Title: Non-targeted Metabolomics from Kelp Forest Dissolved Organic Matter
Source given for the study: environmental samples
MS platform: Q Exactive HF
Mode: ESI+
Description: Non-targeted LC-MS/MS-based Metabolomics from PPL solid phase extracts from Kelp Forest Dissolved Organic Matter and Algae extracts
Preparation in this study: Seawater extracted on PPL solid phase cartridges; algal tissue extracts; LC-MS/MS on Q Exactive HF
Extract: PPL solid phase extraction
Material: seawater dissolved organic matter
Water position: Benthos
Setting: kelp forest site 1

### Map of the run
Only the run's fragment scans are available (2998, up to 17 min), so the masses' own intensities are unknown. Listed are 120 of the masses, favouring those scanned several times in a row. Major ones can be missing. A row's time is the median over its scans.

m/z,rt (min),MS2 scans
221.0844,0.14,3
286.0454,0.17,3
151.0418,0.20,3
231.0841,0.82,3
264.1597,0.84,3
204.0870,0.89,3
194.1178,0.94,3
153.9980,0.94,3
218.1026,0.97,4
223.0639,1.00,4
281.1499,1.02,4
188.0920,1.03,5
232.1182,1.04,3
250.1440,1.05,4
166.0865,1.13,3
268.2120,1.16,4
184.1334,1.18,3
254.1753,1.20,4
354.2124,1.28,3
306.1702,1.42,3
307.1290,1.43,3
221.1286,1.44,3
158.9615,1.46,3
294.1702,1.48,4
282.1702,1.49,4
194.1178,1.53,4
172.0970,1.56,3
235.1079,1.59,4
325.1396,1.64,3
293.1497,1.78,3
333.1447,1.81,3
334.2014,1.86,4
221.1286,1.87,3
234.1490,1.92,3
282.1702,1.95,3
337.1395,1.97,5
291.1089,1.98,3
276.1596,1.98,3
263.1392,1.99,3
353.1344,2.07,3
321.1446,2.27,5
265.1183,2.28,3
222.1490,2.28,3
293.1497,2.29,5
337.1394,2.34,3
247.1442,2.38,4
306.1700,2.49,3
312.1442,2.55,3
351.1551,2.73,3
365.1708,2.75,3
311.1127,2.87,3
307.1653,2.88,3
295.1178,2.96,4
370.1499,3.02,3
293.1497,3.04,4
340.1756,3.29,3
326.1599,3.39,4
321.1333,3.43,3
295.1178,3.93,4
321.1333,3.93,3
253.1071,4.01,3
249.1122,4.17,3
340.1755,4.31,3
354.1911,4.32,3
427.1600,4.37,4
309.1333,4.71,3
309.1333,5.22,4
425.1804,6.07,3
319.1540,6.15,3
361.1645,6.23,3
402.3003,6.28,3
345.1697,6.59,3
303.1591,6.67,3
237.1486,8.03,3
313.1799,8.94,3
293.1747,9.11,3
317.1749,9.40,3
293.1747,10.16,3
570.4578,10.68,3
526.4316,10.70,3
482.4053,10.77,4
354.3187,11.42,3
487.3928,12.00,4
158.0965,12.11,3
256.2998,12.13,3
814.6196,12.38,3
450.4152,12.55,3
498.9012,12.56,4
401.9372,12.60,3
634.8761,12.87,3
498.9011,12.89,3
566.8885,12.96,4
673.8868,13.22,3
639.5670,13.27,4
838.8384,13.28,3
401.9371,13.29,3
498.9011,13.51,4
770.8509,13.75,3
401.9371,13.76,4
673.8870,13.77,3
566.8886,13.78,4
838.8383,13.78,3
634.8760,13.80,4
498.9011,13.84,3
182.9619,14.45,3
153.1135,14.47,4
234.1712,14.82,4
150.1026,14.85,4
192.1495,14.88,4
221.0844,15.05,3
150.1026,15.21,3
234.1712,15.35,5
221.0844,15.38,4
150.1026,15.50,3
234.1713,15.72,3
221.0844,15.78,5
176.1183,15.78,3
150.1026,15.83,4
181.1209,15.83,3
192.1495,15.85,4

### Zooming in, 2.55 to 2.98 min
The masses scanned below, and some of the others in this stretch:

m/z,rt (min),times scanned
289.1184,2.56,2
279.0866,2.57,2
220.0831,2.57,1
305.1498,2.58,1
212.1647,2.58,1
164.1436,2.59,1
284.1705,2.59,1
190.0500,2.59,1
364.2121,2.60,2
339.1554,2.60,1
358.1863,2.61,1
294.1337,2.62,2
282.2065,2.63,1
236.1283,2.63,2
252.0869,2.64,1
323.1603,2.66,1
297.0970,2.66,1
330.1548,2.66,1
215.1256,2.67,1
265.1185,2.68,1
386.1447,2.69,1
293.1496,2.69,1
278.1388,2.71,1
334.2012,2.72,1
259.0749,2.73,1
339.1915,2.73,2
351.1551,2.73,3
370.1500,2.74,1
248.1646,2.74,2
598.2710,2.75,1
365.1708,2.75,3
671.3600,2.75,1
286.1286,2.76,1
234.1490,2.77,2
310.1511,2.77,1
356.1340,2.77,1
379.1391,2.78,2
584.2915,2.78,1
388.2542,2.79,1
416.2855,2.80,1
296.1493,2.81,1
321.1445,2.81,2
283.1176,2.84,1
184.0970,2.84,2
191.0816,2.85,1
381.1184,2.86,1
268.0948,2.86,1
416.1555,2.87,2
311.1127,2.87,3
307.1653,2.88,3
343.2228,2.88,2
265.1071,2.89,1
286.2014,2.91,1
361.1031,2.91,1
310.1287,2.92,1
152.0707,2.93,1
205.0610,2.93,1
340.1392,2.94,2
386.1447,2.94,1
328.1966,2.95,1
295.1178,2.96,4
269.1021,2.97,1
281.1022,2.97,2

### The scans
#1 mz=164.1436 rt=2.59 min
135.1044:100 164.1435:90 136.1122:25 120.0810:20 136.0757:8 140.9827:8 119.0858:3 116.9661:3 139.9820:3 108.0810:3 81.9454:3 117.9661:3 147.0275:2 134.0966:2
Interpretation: C11H18N+; most likely C11H17N as [M+H]+. No structure assigned. Likely class: Benzene and substituted derivatives.
Peak assignments:
- 120.0810: C8H10N+
- 135.1044: C9H13N+•
- 136.1122: C9H14N+
- 164.1435: C11H18N+ precursor
Structure candidates for C11H17N [M+H]+, most likely first:
- N,N-diethyl-3-methylaniline, CCN(CC)c1cccc(C)c1 (0.48)
- N,N-diethyl-4-methylaniline, CCN(CC)c1ccc(C)cc1 (0.04)
- something else (0.48)

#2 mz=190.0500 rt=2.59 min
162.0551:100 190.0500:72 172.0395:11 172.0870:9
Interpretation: C10H8NO3+; most likely C10H7NO3 as [M+H]+. No structure assigned.
Peak assignments:
- 162.0551: C9H8NO2+
- 172.0395: C10H6NO2+
- 190.0500: C10H8NO3+ precursor
Structure candidates for C10H7NO3 [M+H]+, most likely first:
- 8-hydroxy-2-quinolinecarboxylic acid, O=C(O)c1ccc2cccc(O)c2n1 (0.10)
- Kynurenic acid, O=C(O)c1cc(=O)c2ccccc2[nH]1 (0.10)
- something else (0.80)

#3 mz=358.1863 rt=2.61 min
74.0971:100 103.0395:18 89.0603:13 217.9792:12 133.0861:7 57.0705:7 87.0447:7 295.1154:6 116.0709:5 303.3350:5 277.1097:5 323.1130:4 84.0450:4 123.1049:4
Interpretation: Ion formula probably C17H28NO7+.
Peak assignments:
- 57.0705: C4H9+
- 74.0971: C4H12N+
- 84.0450: C4H6NO+
- 87.0447: C4H7O2+
- 89.0603: C4H9O2+
- 103.0395: C4H7O3+
- 116.0709: C5H10NO2+
- 133.0861: C6H13O3+

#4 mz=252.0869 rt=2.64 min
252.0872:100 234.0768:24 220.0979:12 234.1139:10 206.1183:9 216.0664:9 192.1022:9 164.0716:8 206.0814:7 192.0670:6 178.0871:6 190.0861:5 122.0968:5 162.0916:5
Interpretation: C12H14NO5+; most likely C12H13NO5 as [M+H]+. No structure assigned.
Peak assignments:
- 122.0968: C8H12N+
- 162.0916: C10H12NO+
- 164.0716: C9H10NO2+
- 178.0871: C10H12NO2+
- 190.0861: C11H12NO2+
- 206.0814: C11H12NO3+
- 216.0664: C12H10NO3+
- 234.0768: C12H12NO4+
- 252.0872: C12H14NO5+ precursor

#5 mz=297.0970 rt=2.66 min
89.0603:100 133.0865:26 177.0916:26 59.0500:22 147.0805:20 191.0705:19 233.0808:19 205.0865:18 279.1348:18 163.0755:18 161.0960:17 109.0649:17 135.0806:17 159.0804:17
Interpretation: Composition C14H17O7+; not identified further.
Peak assignments:
- 59.0500: C3H7O+
- 89.0603: C4H9O2+
- 109.0649: C7H9O+
- 133.0865: C6H13O3+
- 135.0806: C9H11O+
- 147.0805: C10H11O+
- 159.0804: C11H11O+
- 161.0960: C11H13O+
- 163.0755: C10H11O2+
- 177.0916: C11H13O2+
- 191.0705: C11H11O3+
- 205.0865: C12H13O3+
- 233.0808: C13H13O4+

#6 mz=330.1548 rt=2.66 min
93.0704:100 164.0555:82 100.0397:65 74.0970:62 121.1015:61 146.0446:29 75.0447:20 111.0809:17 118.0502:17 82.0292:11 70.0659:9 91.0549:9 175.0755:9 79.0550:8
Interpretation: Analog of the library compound (CC(=CCNC(CCC(=O)O)C(=O)O)CCC=C(C)C(=O)O); mass difference +15.9949, +O. Ion C15H24NO7+, neutral C15H23NO7. The scaffold is a hypothesis.
Peak assignments:
- 75.0447: C3H7O2+
- 79.0550: C6H7+
- 91.0549: C7H7+
- 93.0704: C7H9+
- 100.0397: C4H6NO2+
- 111.0809: C7H11O+
- 118.0502: C4H8NO3+
- 121.1015: C9H13+
- 146.0446: C5H8NO4+
- 164.0555: C5H10NO5+

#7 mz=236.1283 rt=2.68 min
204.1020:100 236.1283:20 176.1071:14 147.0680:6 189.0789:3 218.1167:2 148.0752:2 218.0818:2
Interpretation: Composition C13H18NO3+; not identified further.
Peak assignments:
- 176.1071: C11H14NO+
- 204.1020: C12H14NO2+
- 236.1283: C13H18NO3+ precursor

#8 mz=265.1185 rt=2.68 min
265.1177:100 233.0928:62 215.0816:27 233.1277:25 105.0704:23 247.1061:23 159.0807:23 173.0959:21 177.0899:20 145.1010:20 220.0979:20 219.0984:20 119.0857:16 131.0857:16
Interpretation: Composition C13H17N2O4+; not identified further.
Peak assignments:
- 105.0704: C8H9+
- 119.0857: C9H11+
- 131.0857: C10H11+
- 145.1010: C11H13+
- 159.0807: C11H11O+
- 173.0959: C12H13O+
- 215.0816: C12H11N2O2+
- 220.0979: C12H14NO3+
- 233.0928: C12H13N2O3+
- 265.1177: C13H17N2O4+ precursor

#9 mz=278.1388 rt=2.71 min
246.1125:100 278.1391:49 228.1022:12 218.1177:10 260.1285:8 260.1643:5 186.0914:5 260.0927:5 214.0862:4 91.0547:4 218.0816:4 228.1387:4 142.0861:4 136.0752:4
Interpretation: C15H20NO4+; most likely C15H19NO4 as [M+H]+. No structure assigned.
Peak assignments:
- 91.0547: C7H7+
- 186.0914: C12H12NO+
- 214.0862: C13H12NO2+
- 218.0816: C12H12NO3+
- 218.1177: C13H16NO2+
- 228.1022: C14H14NO2+
- 246.1125: C14H16NO3+
- 260.1285: C15H18NO3+
- 278.1391: C15H20NO4+ precursor

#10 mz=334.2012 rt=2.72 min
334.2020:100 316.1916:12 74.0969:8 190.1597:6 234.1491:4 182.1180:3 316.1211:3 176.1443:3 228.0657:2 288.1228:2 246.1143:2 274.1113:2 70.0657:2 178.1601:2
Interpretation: C19H28NO4+; most likely C19H27NO4 as [M+H]+. No structure assigned.
Peak assignments:
- 70.0657: C4H8N+
- 74.0969: C4H12N+
- 176.1443: C12H18N+
- 178.1601: C12H20N+
- 182.1180: C10H16NO2+
- 190.1597: C13H20N+
- 234.1491: C14H20NO2+
- 316.1916: C19H26NO3+
- 334.2020: C19H28NO4+ precursor
Structure candidates for C19H27NO4 [M+H]+, most likely first:
- Drotebanol, COc1ccc2c(c1OC)C13CCN(C)C(C2)C1(O)CCC(O)C3 (0.39)
- C=C1CC(O)C2C(OC(=O)C2N2CCCCC2)C2C(C)C(=O)CC12 (0.10)
- something else (0.51)

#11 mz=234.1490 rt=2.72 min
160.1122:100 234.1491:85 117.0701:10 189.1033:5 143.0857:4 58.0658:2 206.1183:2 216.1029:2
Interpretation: Composition C14H20NO2+; not identified further.
Peak assignments:
- 117.0701: C9H9+
- 143.0857: C11H11+
- 160.1122: C11H14N+
- 234.1491: C14H20NO2+ precursor

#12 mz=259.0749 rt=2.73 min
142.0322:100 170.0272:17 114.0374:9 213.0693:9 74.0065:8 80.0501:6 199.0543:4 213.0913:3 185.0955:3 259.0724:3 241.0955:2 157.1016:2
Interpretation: C10H15N2O4S+; most likely C10H14N2O4S as [M+H]+. No structure assigned. Likely class: Carboxylic acids and derivatives.
Peak assignments:
- 74.0065: C2H4NS+
- 80.0501: C5H6N+
- 114.0374: C5H8NS+
- 142.0322: C6H8NOS+
- 170.0272: C7H8NO2S+
- 213.0693: C9H13N2O2S+
- 259.0724: C10H15N2O4S+ precursor

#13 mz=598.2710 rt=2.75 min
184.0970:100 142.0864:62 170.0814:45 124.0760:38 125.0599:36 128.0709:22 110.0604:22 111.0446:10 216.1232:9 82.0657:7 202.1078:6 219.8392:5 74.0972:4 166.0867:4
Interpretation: Ion formula probably C25H44NO15+.
Peak assignments:
- 74.0972: C4H12N+
- 82.0657: C5H8N+
- 110.0604: C6H8NO+
- 111.0446: C6H7O2+
- 124.0760: C7H10NO+
- 125.0599: C7H9O2+
- 128.0709: C6H10NO2+
- 142.0864: C7H12NO2+
- 166.0867: C9H12NO2+
- 170.0814: C8H12NO3+
- 184.0970: C9H14NO3+
- 202.1078: C9H16NO4+
- 216.1232: C10H18NO4+

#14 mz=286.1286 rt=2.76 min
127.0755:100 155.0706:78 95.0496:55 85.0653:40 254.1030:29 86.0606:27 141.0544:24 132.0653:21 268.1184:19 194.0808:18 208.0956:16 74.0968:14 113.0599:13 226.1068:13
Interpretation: C13H20NO6+; most likely C13H19NO6 as [M+H]+. No structure assigned. Likely class: Carboxylic acids and derivatives.
Peak assignments:
- 74.0968: C4H12N+
- 85.0653: C5H9O+
- 86.0606: C4H8NO+
- 95.0496: C6H7O+
- 113.0599: C6H9O2+
- 127.0755: C7H11O2+
- 132.0653: C5H10NO3+
- 141.0544: C7H9O3+
- 155.0706: C8H11O3+
- 194.0808: C10H12NO3+
- 254.1030: C12H16NO5+
- 268.1184: C13H18NO5+

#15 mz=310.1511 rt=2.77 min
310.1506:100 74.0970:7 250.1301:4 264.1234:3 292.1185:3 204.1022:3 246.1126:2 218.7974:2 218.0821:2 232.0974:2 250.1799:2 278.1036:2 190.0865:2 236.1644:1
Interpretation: Neutral losses: C2H4O2 to 250.1301. Fragments with one fitting formula: 74.0970 C4H12N+.

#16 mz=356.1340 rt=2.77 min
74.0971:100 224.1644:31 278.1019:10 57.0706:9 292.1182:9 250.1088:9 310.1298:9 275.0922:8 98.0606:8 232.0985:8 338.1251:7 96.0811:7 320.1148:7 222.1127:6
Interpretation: C16H22NO8+; most likely C16H21NO8 as [M+H]+. No structure assigned.
Peak assignments:
- 57.0706: C4H9+
- 74.0971: C4H12N+
- 96.0811: C6H10N+
- 98.0606: C5H8NO+
- 222.1127: C12H16NO3+
- 224.1644: C13H22NO2+
- 250.1088: C13H16NO4+
- 275.0922: C15H15O5+
- 292.1182: C15H18NO5+
- 310.1298: C15H20NO6+
- 338.1251: C16H20NO7+

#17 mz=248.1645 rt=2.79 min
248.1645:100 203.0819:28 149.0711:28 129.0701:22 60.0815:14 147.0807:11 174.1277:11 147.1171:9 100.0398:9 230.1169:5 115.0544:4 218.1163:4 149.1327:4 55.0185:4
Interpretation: Composition C15H22NO2+; not identified further.
Peak assignments:
- 55.0185: C3H3O+
- 60.0815: C3H10N+
- 100.0398: C4H6NO2+
- 115.0544: C9H7+
- 129.0701: C10H9+
- 147.0807: C10H11O+
- 147.1171: C11H15+
- 149.1327: C11H17+
- 174.1277: C12H16N+
- 248.1645: C15H22NO2+ precursor

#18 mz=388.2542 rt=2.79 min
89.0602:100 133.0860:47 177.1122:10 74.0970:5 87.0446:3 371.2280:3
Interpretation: Best structure, with high confidence: Octaethylene glycol, OCCOCCOCCOCCOCCOCCOCCOCCO (C16H34O9, [M+NH4]+). Likely class: Organooxygen compounds.
Peak assignments:
- 89.0602: C4H9O2+
- 133.0860: C6H13O3+
- 177.1122: C8H17O4+
Structure candidates for C16H34O9 [M+NH4]+, most likely first:
- Octaethylene glycol, OCCOCCOCCOCCOCCOCCOCCOCCO (0.91)
- something else (0.09)

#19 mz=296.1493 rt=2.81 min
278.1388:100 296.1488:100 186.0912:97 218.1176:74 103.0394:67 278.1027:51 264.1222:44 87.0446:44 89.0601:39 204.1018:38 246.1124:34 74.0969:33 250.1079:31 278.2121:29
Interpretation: C15H22NO5+; most likely C15H21NO5 as [M+H]+. No structure assigned.
Peak assignments:
- 74.0969: C4H12N+
- 87.0446: C4H7O2+
- 89.0601: C4H9O2+
- 103.0394: C4H7O3+
- 186.0912: C12H12NO+
- 204.1018: C12H14NO2+
- 218.1176: C13H16NO2+
- 246.1124: C14H16NO3+
- 250.1079: C13H16NO4+
- 278.1388: C15H20NO4+
- 296.1488: C15H22NO5+ precursor

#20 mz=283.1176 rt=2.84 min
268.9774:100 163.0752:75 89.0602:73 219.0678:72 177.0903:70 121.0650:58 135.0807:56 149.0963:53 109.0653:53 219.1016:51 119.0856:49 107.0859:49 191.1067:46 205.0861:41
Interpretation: C14H19O6+; most likely C14H18O6 as [M+H]+. No structure assigned.
Peak assignments:
- 89.0602: C4H9O2+
- 107.0859: C8H11+
- 109.0653: C7H9O+
- 119.0856: C9H11+
- 121.0650: C8H9O+
- 135.0807: C9H11O+
- 149.0963: C10H13O+
- 163.0752: C10H11O2+
- 191.1067: C12H15O2+
- 205.0861: C12H13O3+
- 219.1016: C13H15O3+

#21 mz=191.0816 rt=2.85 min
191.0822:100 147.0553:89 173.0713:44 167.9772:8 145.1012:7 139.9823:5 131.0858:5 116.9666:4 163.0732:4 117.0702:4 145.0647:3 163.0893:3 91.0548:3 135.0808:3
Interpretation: Composition C10H11N2O2+; not identified further.
Peak assignments:
- 117.0702: C9H9+
- 147.0553: C8H7N2O+
- 173.0713: C10H9N2O+
- 191.0822: C10H11N2O2+ precursor

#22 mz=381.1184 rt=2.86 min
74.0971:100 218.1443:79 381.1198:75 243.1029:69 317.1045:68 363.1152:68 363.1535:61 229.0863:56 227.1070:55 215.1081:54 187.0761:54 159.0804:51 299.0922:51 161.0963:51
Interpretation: Ion formula probably C18H21O9+. A better scan would help confirm this.
Peak assignments:
- 159.0804: C11H11O+
- 161.0963: C11H13O+
- 187.0761: C12H11O2+
- 215.1081: C14H15O2+
- 227.1070: C15H15O2+
- 229.0863: C14H13O3+
- 243.1029: C15H15O3+
- 299.0922: C17H15O5+
- 381.1198: C18H21O9+ precursor

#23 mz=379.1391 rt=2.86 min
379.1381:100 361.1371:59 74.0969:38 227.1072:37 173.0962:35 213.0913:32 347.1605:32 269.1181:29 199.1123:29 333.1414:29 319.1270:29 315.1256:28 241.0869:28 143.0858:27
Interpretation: C19H23O8+; most likely C19H22O8 as [M+H]+. No structure assigned.
Peak assignments:
- 143.0858: C11H11+
- 173.0962: C12H13O+
- 199.1123: C14H15O+
- 213.0913: C14H13O2+
- 227.1072: C15H15O2+
- 241.0869: C15H13O3+
- 269.1181: C17H17O3+
- 379.1381: C19H23O8+ precursor

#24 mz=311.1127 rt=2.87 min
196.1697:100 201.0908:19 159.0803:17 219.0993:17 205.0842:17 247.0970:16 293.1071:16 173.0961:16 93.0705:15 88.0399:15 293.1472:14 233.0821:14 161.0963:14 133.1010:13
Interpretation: C15H19O7+; most likely C15H18O7 as [M+H]+. No structure assigned.

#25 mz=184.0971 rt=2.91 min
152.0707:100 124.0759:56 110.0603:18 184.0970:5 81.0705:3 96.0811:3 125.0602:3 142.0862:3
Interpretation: C9H14NO3+; most likely C9H13NO3 as [M+H]+. No structure assigned.
Peak assignments:
- 110.0603: C6H8NO+
- 124.0759: C7H10NO+
- 152.0707: C8H10NO2+
- 184.0970: C9H14NO3+ precursor

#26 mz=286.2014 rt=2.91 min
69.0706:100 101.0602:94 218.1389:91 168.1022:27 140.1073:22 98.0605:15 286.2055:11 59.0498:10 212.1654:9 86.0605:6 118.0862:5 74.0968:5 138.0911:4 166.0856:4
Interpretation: Composition C15H28NO4+; not identified further.
Peak assignments:
- 59.0498: C3H7O+
- 69.0706: C5H9+
- 74.0968: C4H12N+
- 86.0605: C4H8NO+
- 98.0605: C5H8NO+
- 101.0602: C5H9O2+
- 118.0862: C5H12NO2+
- 138.0911: C8H12NO+
- 140.1073: C8H14NO+
- 168.1022: C9H14NO2+
- 212.1654: C12H22NO2+
- 218.1389: C10H20NO4+

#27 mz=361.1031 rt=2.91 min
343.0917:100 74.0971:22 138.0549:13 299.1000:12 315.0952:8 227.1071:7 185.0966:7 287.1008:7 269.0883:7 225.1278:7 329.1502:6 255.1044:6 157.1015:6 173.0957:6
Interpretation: Fragments with one fitting formula: 157.1015 C12H13+, 138.0549 C7H8NO2+, 74.0971 C4H12N+.

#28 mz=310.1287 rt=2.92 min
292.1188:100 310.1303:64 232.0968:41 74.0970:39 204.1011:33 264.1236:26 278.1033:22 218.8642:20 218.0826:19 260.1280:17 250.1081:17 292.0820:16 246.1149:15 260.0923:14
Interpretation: C15H20NO6+; most likely C15H19NO6 as [M+H]+. No structure assigned.
Peak assignments:
- 74.0970: C4H12N+
- 218.0826: C12H12NO3+
- 232.0968: C13H14NO3+
- 250.1081: C13H16NO4+
- 260.0923: C14H14NO4+
- 264.1236: C14H18NO4+
- 278.1033: C14H16NO5+
- 292.1188: C15H18NO5+
- 310.1303: C15H20NO6+ precursor

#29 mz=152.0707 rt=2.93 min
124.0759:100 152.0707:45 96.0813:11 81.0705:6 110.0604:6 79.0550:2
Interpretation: Composition C8H10NO2+; not identified further.
Peak assignments:
- 81.0705: C6H9+
- 96.0813: C6H10N+
- 110.0604: C6H8NO+
- 124.0759: C7H10NO+
- 152.0707: C8H10NO2+ precursor

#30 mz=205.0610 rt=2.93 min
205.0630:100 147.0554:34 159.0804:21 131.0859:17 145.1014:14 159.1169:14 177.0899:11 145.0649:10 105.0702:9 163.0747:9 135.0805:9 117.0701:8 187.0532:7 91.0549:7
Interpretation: Fragments with one fitting formula: 117.0701 C9H9+, 105.0702 C8H9+, 91.0549 C7H7+.

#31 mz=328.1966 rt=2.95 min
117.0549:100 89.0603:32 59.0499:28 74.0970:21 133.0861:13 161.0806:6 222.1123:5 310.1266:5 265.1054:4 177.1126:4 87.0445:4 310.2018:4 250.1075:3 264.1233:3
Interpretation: Composition C13H30NO8+; not identified further.
Peak assignments:
- 59.0499: C3H7O+
- 89.0603: C4H9O2+
- 117.0549: C5H9O3+
- 133.0861: C6H13O3+
- 161.0806: C7H13O4+

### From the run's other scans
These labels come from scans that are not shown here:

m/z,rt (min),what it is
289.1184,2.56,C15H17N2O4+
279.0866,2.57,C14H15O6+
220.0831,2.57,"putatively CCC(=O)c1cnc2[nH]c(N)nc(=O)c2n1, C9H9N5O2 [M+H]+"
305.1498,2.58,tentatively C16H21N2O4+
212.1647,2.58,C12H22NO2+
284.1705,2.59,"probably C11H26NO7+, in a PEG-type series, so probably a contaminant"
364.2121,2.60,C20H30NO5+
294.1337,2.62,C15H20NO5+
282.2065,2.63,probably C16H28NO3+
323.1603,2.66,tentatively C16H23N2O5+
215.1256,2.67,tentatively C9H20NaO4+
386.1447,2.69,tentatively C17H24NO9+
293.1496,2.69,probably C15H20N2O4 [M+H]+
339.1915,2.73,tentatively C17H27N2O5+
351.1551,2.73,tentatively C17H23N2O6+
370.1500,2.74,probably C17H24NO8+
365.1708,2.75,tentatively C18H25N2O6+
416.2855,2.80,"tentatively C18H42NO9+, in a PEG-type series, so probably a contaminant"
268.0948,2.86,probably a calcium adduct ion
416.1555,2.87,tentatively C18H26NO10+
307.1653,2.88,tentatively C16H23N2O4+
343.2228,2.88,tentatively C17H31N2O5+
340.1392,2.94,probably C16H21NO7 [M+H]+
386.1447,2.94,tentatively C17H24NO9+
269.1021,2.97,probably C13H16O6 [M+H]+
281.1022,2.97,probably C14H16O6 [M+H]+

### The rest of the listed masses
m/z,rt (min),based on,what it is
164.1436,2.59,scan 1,probably C11H17N [M+H]+
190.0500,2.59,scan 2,probably C10H7NO3 [M+H]+
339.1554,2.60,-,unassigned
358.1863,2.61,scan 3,tentatively C17H28NO7+
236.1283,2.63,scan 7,C13H18NO3+
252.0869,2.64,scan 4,probably C12H13NO5 [M+H]+
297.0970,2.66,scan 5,C14H17O7+
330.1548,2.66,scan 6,C15H24NO7+
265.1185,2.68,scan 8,C13H17N2O4+
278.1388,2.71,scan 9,probably C15H19NO4 [M+H]+
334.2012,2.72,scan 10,probably C19H27NO4 [M+H]+
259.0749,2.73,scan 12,probably C10H14N2O4S [M+H]+
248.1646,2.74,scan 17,C15H22NO2+
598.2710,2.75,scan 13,tentatively C25H44NO15+
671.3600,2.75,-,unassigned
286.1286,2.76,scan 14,probably C13H19NO6 [M+H]+
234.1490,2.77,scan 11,C14H20NO2+
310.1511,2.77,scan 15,unassigned
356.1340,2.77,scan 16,probably C16H21NO8 [M+H]+
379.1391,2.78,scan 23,probably C19H22O8 [M+H]+
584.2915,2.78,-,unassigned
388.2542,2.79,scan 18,"Octaethylene glycol, C16H34O9 [M+NH4]+, usually a lab contaminant"
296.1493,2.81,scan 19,probably C15H21NO5 [M+H]+
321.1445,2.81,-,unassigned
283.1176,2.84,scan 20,probably C14H18O6 [M+H]+
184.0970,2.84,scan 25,probably C9H13NO3 [M+H]+
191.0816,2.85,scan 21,C10H11N2O2+
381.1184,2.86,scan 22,tentatively C18H21O9+
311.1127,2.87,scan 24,probably C15H18O7 [M+H]+
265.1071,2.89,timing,probably [M+H-H2O]+ of the molecule that gives 283.1176 (C14H18O6)
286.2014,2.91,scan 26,C15H28NO4+
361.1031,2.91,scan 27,unassigned
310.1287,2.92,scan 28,probably C15H19NO6 [M+H]+
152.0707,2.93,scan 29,C8H10NO2+
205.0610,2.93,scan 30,unassigned
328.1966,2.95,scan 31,"C13H30NO8+, in a PEG-type series, so probably a contaminant"
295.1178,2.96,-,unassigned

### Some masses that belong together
- At 2.84 min, 2 masses probably come from one molecule, C14H18O6: 283.1176 [M+H]+ and 265.1071 [M+H-H2O]+.